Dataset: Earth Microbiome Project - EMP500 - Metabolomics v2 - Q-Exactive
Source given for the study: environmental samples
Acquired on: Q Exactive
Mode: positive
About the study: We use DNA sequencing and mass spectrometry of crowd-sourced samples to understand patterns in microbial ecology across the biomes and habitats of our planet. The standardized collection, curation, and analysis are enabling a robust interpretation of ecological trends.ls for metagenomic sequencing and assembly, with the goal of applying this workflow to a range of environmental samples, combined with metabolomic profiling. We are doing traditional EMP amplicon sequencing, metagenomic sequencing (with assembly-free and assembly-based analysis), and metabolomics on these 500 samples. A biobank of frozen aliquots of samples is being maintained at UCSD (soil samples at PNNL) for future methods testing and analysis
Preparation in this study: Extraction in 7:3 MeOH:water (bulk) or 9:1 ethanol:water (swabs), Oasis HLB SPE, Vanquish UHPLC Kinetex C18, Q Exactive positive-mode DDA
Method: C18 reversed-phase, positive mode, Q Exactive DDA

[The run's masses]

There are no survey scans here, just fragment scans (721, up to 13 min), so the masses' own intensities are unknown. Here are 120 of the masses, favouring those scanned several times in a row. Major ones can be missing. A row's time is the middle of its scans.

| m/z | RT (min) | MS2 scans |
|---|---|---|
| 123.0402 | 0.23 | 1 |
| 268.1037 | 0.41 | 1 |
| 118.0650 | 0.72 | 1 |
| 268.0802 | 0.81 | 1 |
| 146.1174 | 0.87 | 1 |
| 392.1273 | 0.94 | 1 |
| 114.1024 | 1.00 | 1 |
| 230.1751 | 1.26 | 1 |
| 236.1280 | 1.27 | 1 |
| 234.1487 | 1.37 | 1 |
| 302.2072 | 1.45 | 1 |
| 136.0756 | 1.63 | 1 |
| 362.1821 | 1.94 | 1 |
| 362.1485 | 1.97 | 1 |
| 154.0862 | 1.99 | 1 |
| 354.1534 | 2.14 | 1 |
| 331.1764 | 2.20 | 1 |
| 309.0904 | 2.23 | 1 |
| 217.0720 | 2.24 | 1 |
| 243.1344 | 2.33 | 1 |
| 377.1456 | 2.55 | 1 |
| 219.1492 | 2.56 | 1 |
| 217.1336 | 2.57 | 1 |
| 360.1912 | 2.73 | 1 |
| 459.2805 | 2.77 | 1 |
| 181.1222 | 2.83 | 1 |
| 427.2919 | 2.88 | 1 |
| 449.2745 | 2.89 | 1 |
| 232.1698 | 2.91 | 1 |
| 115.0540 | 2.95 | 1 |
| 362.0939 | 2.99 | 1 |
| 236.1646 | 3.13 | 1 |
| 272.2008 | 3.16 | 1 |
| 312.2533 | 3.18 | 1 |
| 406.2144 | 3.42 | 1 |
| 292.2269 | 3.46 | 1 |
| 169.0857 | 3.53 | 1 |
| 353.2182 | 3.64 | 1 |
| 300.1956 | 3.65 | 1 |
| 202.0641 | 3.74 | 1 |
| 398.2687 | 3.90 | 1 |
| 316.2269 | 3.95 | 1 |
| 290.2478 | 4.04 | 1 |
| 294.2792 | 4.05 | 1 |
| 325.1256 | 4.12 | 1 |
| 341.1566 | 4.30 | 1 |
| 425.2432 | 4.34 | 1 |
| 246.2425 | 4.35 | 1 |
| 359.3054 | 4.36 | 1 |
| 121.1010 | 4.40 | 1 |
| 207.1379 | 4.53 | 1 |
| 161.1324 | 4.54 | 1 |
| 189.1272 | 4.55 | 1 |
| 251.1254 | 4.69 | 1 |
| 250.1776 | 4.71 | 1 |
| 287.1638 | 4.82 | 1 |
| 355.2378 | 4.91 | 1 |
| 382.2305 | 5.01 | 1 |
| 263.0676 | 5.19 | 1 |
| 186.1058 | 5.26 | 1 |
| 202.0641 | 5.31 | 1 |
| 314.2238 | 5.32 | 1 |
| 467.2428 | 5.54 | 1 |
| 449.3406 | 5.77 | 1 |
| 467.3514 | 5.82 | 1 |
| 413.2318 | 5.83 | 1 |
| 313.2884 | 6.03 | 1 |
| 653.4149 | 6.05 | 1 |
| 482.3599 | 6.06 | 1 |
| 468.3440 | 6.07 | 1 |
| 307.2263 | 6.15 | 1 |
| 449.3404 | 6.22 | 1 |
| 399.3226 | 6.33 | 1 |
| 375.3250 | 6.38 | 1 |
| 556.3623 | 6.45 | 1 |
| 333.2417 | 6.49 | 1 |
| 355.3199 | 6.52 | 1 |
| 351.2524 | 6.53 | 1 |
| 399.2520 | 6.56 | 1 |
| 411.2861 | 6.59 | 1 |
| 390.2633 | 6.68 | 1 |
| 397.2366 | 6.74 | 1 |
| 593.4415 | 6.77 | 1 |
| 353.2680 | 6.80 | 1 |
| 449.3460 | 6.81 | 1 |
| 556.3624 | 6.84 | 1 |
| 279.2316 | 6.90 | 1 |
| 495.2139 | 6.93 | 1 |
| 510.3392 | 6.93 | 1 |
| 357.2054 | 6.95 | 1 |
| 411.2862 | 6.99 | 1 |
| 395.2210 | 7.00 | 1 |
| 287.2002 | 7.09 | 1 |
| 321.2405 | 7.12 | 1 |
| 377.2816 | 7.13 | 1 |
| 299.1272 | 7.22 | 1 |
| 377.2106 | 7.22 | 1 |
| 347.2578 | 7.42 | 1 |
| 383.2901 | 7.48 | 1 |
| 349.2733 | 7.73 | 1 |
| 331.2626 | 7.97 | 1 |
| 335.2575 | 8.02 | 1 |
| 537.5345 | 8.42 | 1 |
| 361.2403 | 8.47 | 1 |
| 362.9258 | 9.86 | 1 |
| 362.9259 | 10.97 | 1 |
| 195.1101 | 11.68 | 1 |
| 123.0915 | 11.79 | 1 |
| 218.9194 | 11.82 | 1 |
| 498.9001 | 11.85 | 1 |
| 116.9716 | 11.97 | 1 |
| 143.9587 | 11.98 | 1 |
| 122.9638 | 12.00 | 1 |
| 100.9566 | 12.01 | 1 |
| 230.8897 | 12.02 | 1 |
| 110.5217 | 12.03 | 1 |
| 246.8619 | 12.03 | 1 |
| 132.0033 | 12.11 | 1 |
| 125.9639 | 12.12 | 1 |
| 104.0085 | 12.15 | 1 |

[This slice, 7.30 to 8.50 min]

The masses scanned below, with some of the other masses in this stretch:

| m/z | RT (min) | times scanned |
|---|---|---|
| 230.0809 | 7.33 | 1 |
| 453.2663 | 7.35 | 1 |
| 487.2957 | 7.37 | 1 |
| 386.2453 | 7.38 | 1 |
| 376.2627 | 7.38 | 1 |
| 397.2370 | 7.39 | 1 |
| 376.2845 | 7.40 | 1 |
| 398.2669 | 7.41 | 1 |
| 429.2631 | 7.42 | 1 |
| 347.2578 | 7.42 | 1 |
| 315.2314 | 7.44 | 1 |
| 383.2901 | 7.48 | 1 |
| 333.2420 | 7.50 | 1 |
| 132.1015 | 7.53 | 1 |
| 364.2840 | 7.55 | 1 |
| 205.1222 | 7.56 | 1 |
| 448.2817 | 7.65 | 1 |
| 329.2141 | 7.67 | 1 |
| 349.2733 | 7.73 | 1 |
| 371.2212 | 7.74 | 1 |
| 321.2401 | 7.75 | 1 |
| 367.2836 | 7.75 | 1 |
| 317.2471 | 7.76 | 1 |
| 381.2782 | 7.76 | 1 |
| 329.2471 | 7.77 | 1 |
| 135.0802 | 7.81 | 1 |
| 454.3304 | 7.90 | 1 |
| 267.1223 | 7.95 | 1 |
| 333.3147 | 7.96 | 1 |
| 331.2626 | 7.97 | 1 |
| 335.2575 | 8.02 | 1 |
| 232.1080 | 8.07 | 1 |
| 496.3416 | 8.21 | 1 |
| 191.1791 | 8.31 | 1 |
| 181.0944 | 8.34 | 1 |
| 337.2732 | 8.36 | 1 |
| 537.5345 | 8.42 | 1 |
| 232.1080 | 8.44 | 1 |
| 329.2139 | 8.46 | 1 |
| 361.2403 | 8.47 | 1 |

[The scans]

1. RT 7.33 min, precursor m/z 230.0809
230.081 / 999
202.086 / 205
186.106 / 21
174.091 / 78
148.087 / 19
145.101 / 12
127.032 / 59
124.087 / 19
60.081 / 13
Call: Losses from the precursor: CO to 202.086. Tentative composition C13H12NO3+.

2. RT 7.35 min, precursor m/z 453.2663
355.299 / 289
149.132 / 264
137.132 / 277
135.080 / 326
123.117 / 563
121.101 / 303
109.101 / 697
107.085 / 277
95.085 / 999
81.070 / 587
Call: Tentative composition C25H41O5S+.
Candidates for C25H40O5S [M+H]+, with the chance of each: halisulfate-7, CC1CCC2C(=CCCC2(C)C)C1(C)CCC(CCCc1ccoc1)COS(=O)(=O)O: 10%; CC(=CCCC(CCCc1ccoc1)COS(=O)(=O)O)CCC1(C)C(C)=CCCC1C: 5%; CC1=CCC2C(C)(C)CCCC2(C)C1CC(OS(=O)(=O)O)C(C)CCCc1ccoc1: 4%; C=C1CCCC2C1(C)CCC(C)C2(C)CCC(CCCc1ccoc1)COS(=O)(=O)O: 3%; not listed: 78%

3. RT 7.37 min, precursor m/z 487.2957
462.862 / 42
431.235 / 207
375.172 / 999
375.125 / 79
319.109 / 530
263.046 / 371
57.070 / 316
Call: [M+H]+ of C29H43O4P; best candidate, uncertain: CC(C)(C)c1cc2c(c(C(C)(C)C)c1)OP(=O)(O)Oc1c(cc(C(C)(C)C)cc1C(C)(C)C)C2.
Candidates for C29H43O4P [M+H]+, with the chance of each: CC(C)(C)c1cc2c(c(C(C)(C)C)c1)OP(=O)(O)Oc1c(cc(C(C)(C)C)cc1C(C)(C)C)C2: 53%; CC(C)(C)c1ccc2c(C(C)(C)C)c1Cc1c(C(C)(C)C)ccc(c1C(C)(C)C)OP(=O)(O)O2: 4%; COP1(=O)Oc2c(cc(C(C)(C)C)cc2C(C)(C)C)-c2cc(C(C)(C)C)cc(C(C)(C)C)c2O1: 4%; CC(C)(C)c1cc2c(c(C(C)(C)C)c1)Cc1c(cc(C(C)(C)C)cc1C(C)(C)C)OP(=O)(O)O2: 4%; not listed: 35%

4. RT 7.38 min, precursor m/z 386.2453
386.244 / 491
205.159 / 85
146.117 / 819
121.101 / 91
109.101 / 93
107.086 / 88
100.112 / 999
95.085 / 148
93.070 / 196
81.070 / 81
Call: The ion is C25H33NNaO+. Another ion of the same compound would help confirm this.

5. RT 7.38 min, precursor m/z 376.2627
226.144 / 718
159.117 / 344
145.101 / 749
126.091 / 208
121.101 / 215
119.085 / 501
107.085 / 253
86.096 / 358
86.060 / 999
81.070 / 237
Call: Low-mass fragments fit 159.117 C12H15+, 145.101 C11H13+, 119.085 C9H11+, 86.096 C5H12N+, 86.060 C4H8NO+. Possible markers: 86.096 (leucine or isoleucine immonium).

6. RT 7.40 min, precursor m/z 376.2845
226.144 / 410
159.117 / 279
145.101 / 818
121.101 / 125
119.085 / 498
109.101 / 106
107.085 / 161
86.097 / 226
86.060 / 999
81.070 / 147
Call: The ion is C23H38NO3+.

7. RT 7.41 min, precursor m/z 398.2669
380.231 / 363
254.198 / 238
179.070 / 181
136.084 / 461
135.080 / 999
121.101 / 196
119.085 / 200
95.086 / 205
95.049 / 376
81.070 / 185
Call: Low-mass fragments fit 135.080 C9H11O+, 121.101 C9H13+, 119.085 C9H11+, 95.086 C7H11+, 95.049 C6H7O+.

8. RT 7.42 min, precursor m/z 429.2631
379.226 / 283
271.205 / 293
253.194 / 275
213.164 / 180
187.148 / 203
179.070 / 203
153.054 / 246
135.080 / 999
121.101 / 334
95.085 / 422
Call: C26H37O5+; most likely C26H36O5 as [M+H]+. No structure assigned. Likely class: Prenol lipids.

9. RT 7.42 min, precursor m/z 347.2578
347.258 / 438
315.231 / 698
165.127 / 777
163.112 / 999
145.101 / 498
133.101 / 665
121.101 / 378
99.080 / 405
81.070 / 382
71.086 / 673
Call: The ion is C22H35O3+.

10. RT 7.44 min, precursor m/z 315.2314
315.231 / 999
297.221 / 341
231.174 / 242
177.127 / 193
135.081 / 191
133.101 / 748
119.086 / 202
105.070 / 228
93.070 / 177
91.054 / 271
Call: The ion is C21H31O2+.

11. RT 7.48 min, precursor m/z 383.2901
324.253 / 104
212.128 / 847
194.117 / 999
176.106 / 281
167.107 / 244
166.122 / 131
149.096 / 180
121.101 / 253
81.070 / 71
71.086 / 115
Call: C21H39N2O4+; most likely C21H35NO4 as [M+NH4]+. No structure assigned.

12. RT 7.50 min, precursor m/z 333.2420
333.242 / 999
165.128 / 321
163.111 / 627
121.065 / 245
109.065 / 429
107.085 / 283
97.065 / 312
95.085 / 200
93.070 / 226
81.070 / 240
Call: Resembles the [M+H-H2O]+ spectrum of FA 18:4;O (m/z 275.2006); the precursor differs by +C3H6O. That gives C21H33O3+. The scaffold is a hypothesis.

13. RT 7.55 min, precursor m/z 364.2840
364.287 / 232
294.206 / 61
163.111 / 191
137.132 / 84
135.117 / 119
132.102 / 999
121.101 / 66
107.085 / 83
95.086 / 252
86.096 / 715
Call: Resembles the [M+H]+ spectrum of FA 16:1 amide of leucine (m/z 368.3159); the precursor differs by -H4. That gives C22H37NO3 ([M+H]+). Most simply four fewer hydrogens (two more double bonds or rings), position undetermined. The formula is firmer than the structure.

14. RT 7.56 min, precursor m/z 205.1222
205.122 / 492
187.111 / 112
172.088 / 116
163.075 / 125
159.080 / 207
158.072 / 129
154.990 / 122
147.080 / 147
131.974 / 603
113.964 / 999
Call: Losses from the precursor: H2O to 187.111, C3H6 to 163.075, C2H6O to 159.080. The ion is C13H17O2+. Some main peaks are unassigned, so the spectrum may be mixed.

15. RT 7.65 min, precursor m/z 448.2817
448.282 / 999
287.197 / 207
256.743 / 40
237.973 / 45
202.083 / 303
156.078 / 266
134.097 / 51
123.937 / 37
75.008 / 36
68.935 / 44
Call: C27H39NNaO3+; most likely C27H39NO3 as [M+Na]+. No structure assigned.
Candidates for C27H39NO3 [M+Na]+, with the chance of each: Spongidepsin, C#CCCCC1CC(C)CCC(C)CC(C)C(=O)N(C)C(Cc2ccccc2)C(=O)O1: 26%; not listed: 74%

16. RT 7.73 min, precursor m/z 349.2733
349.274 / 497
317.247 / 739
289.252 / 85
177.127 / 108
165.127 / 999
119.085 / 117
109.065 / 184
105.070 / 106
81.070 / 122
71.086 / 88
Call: The ion is C22H37O3+.

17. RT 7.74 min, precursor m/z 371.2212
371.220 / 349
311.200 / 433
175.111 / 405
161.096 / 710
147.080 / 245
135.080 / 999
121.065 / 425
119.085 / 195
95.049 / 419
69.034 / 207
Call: The ion is C23H31O4+.

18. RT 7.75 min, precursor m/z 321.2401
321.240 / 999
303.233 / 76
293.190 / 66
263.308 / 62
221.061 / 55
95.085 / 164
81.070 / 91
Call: [M+Na]+ of C18H34O3; best candidate, uncertain: FA 18:1+1O, CCCCCCCCC1OC1CCCCCCCC(=O)O.

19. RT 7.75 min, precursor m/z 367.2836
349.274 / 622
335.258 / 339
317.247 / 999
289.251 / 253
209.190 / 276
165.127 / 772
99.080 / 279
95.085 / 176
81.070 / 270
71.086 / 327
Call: The ion is C22H39O4+.

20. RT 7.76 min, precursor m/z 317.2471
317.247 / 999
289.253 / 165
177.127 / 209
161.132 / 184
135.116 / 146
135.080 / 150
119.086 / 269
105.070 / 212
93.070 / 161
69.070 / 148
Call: The ion is C21H33O2+.

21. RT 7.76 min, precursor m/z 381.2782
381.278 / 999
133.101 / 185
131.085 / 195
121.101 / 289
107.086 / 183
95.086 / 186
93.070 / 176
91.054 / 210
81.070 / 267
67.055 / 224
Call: The ion is C26H37O2+.

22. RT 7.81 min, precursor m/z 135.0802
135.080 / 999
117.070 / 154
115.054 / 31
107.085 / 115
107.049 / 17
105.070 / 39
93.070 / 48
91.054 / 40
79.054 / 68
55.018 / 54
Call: Level 3: related to the [M+H]+ ion of cinnamaldehyde, O=CC=Cc1ccccc1, with +H2 (+2.0157 Da). So [M+H]+ of C9H10O. Probably two more hydrogens (a reduced form); the site is not known. The link is tentative.

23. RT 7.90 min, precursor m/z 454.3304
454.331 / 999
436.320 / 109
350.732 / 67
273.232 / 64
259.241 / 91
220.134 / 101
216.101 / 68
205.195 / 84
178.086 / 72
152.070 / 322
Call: Losses from the precursor: H2O to 436.320. Tentative composition C29H44NO3+.
Candidates for C29H43NO3 [M+H]+, with the chance of each: COc1ccc(C(=O)NC(C)C2CCC3C4CCC5CC(C)(O)CCC5C4CCC23C)cc1: 6%; CC=C(C)C=C(C)C(O)C(C)C=C(C)C=C(C)CC(C)=CCc1nc(OC)c(OC)cc1C (in silico): 4%; not listed: 90%

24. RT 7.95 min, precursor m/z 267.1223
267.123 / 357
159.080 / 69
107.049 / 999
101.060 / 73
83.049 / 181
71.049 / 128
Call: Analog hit: Phomopsolid B | CC=C(C)C(=O)OC1C=CC(=O)OC1C=CC(O)C(C)O | [M+H-H2O]+ | delta -12.0000 | -C. Ion formula C14H19O5+. The scaffold is a hypothesis.

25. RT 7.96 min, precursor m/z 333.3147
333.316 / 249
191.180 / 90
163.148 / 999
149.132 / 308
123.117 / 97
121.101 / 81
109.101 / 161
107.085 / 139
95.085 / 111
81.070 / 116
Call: The ion is C23H41O+.

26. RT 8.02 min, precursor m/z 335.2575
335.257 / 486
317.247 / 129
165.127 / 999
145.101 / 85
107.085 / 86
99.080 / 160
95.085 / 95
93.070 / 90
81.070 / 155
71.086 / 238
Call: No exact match. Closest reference: FA 18:2;O ([M+H-H2O]+ 279.2319), shifted by +56.0262 (+C3H4O). That gives C21H35O3+. Treat the relationship as a lead only.

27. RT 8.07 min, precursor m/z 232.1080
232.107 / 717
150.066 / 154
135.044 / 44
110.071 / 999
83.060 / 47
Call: The ion is C12H14N3O2+.

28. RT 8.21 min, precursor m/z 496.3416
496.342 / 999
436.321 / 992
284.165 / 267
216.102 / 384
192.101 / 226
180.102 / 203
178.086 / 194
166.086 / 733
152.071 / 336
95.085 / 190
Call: The ion is C31H46NO4+.

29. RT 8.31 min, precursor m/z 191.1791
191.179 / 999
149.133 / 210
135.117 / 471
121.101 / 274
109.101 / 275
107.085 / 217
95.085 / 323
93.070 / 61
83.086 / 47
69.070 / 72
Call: The ion is C14H23+.

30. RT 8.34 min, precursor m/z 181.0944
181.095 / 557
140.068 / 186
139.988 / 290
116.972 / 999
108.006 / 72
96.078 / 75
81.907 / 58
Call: Tentative composition C7H14N2NaO2+. Some main peaks are unassigned, so the spectrum may be mixed.

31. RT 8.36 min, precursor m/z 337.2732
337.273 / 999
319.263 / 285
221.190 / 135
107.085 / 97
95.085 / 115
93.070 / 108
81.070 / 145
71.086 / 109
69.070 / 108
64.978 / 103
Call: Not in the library, but it fragments like FA 18:3;O offset by +42.0470 = +C3H6. Formula C21H36O3, [M+H]+. The formula is firmer than the structure.

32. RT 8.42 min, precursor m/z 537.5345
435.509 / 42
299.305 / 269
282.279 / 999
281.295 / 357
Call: Likely N-[2-(hexadecanoylamino)ethyl]hexadecanamide, CCCCCCCCCCCCCCCC(=O)NCCNC(=O)CCCCCCCCCCCCCCC or a close isomer (C34H68N2O2, [M+H]+).

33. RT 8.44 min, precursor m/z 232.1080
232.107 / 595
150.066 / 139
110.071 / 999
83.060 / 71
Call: The ion is C12H14N3O2+.

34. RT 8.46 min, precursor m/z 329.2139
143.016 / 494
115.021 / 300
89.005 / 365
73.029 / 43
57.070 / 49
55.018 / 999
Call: Precursor ion composition C18H33O3S+; no structure assigned.

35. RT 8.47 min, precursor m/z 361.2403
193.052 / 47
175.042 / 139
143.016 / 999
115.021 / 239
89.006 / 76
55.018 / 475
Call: Tentatively methyl 3-(3-dodecoxy-3-oxopropyl)sulfanylpropanoate, CCCCCCCCCCCCOC(=O)CCSCCC(=O)OC or a related isomer (C19H36O4S, [M+H]+).

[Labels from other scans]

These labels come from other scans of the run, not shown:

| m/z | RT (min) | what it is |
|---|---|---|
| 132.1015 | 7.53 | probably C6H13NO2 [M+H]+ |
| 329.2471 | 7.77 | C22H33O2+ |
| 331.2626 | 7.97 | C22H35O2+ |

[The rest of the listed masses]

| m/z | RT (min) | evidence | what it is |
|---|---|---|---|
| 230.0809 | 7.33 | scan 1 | tentatively C13H12NO3+ |
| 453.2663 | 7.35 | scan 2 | tentatively C25H41O5S+ |
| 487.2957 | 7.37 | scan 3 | tentatively CC(C)(C)c1cc2c(c(C(C)(C)C)c1)OP(=O)(O)Oc1c(cc(C(C)(C)C)cc1C(C)(C)C)C2, C29H43O4P [M+H]+, usually a lab contaminant |
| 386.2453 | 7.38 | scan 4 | probably C25H33NNaO+ |
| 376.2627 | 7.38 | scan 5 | unlabelled |
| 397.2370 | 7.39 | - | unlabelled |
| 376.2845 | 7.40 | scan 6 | C23H38NO3+ |
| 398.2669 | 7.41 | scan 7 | unlabelled |
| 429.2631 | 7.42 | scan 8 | probably C26H36O5 [M+H]+ |
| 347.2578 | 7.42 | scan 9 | C22H35O3+ |
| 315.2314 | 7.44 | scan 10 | C21H31O2+ |
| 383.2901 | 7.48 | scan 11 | probably C21H35NO4 [M+NH4]+ |
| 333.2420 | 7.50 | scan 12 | C21H33O3+ |
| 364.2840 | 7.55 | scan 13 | probably C22H37NO3 [M+H]+ |
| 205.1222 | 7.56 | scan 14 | probably C13H17O2+ (the spectrum may be mixed) |
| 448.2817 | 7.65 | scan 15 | probably C27H39NO3 [M+Na]+ |
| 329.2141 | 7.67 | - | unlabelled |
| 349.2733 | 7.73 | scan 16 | C22H37O3+ |
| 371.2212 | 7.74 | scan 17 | C23H31O4+ |
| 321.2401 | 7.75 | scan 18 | tentatively FA 18:1+1O, C18H34O3 [M+Na]+ |
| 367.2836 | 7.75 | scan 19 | C22H39O4+ |
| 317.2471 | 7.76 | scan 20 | C21H33O2+ |
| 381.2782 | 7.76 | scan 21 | C26H37O2+ |
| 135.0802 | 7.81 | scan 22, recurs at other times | probably C9H10O [M+H]+ (perhaps background, or a peak's tail) |
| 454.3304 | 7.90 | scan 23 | tentatively C29H44NO3+ |
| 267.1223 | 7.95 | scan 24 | C14H19O5+ |
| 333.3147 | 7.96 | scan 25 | C23H41O+ |
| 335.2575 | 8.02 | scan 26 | C21H35O3+ |
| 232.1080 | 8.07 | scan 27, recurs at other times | C12H14N3O2+ (perhaps background, or a peak's tail) |
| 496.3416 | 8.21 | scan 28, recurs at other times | C31H46NO4+ (perhaps background, or a peak's tail) |
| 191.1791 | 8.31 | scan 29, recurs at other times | C14H23+ (perhaps background, or a peak's tail) |
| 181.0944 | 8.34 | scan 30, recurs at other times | tentatively C7H14N2NaO2+ (the spectrum may be mixed) (perhaps background, or a peak's tail) |
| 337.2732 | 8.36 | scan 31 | probably C21H36O3 [M+H]+ |
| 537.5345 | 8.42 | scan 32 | likely N-[2-(hexadecanoylamino)ethyl]hexadecanamide or an isomer, C34H68N2O2 [M+H]+, usually a lab contaminant |
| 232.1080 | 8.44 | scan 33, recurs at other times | C12H14N3O2+ (perhaps background, or a peak's tail) |
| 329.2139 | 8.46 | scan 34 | C18H33O3S+ |
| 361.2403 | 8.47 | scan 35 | tentatively methyl 3-(3-dodecoxy-3-oxopropyl)sulfanylpropanoate or an isomer, C19H36O4S [M+H]+, usually a lab contaminant |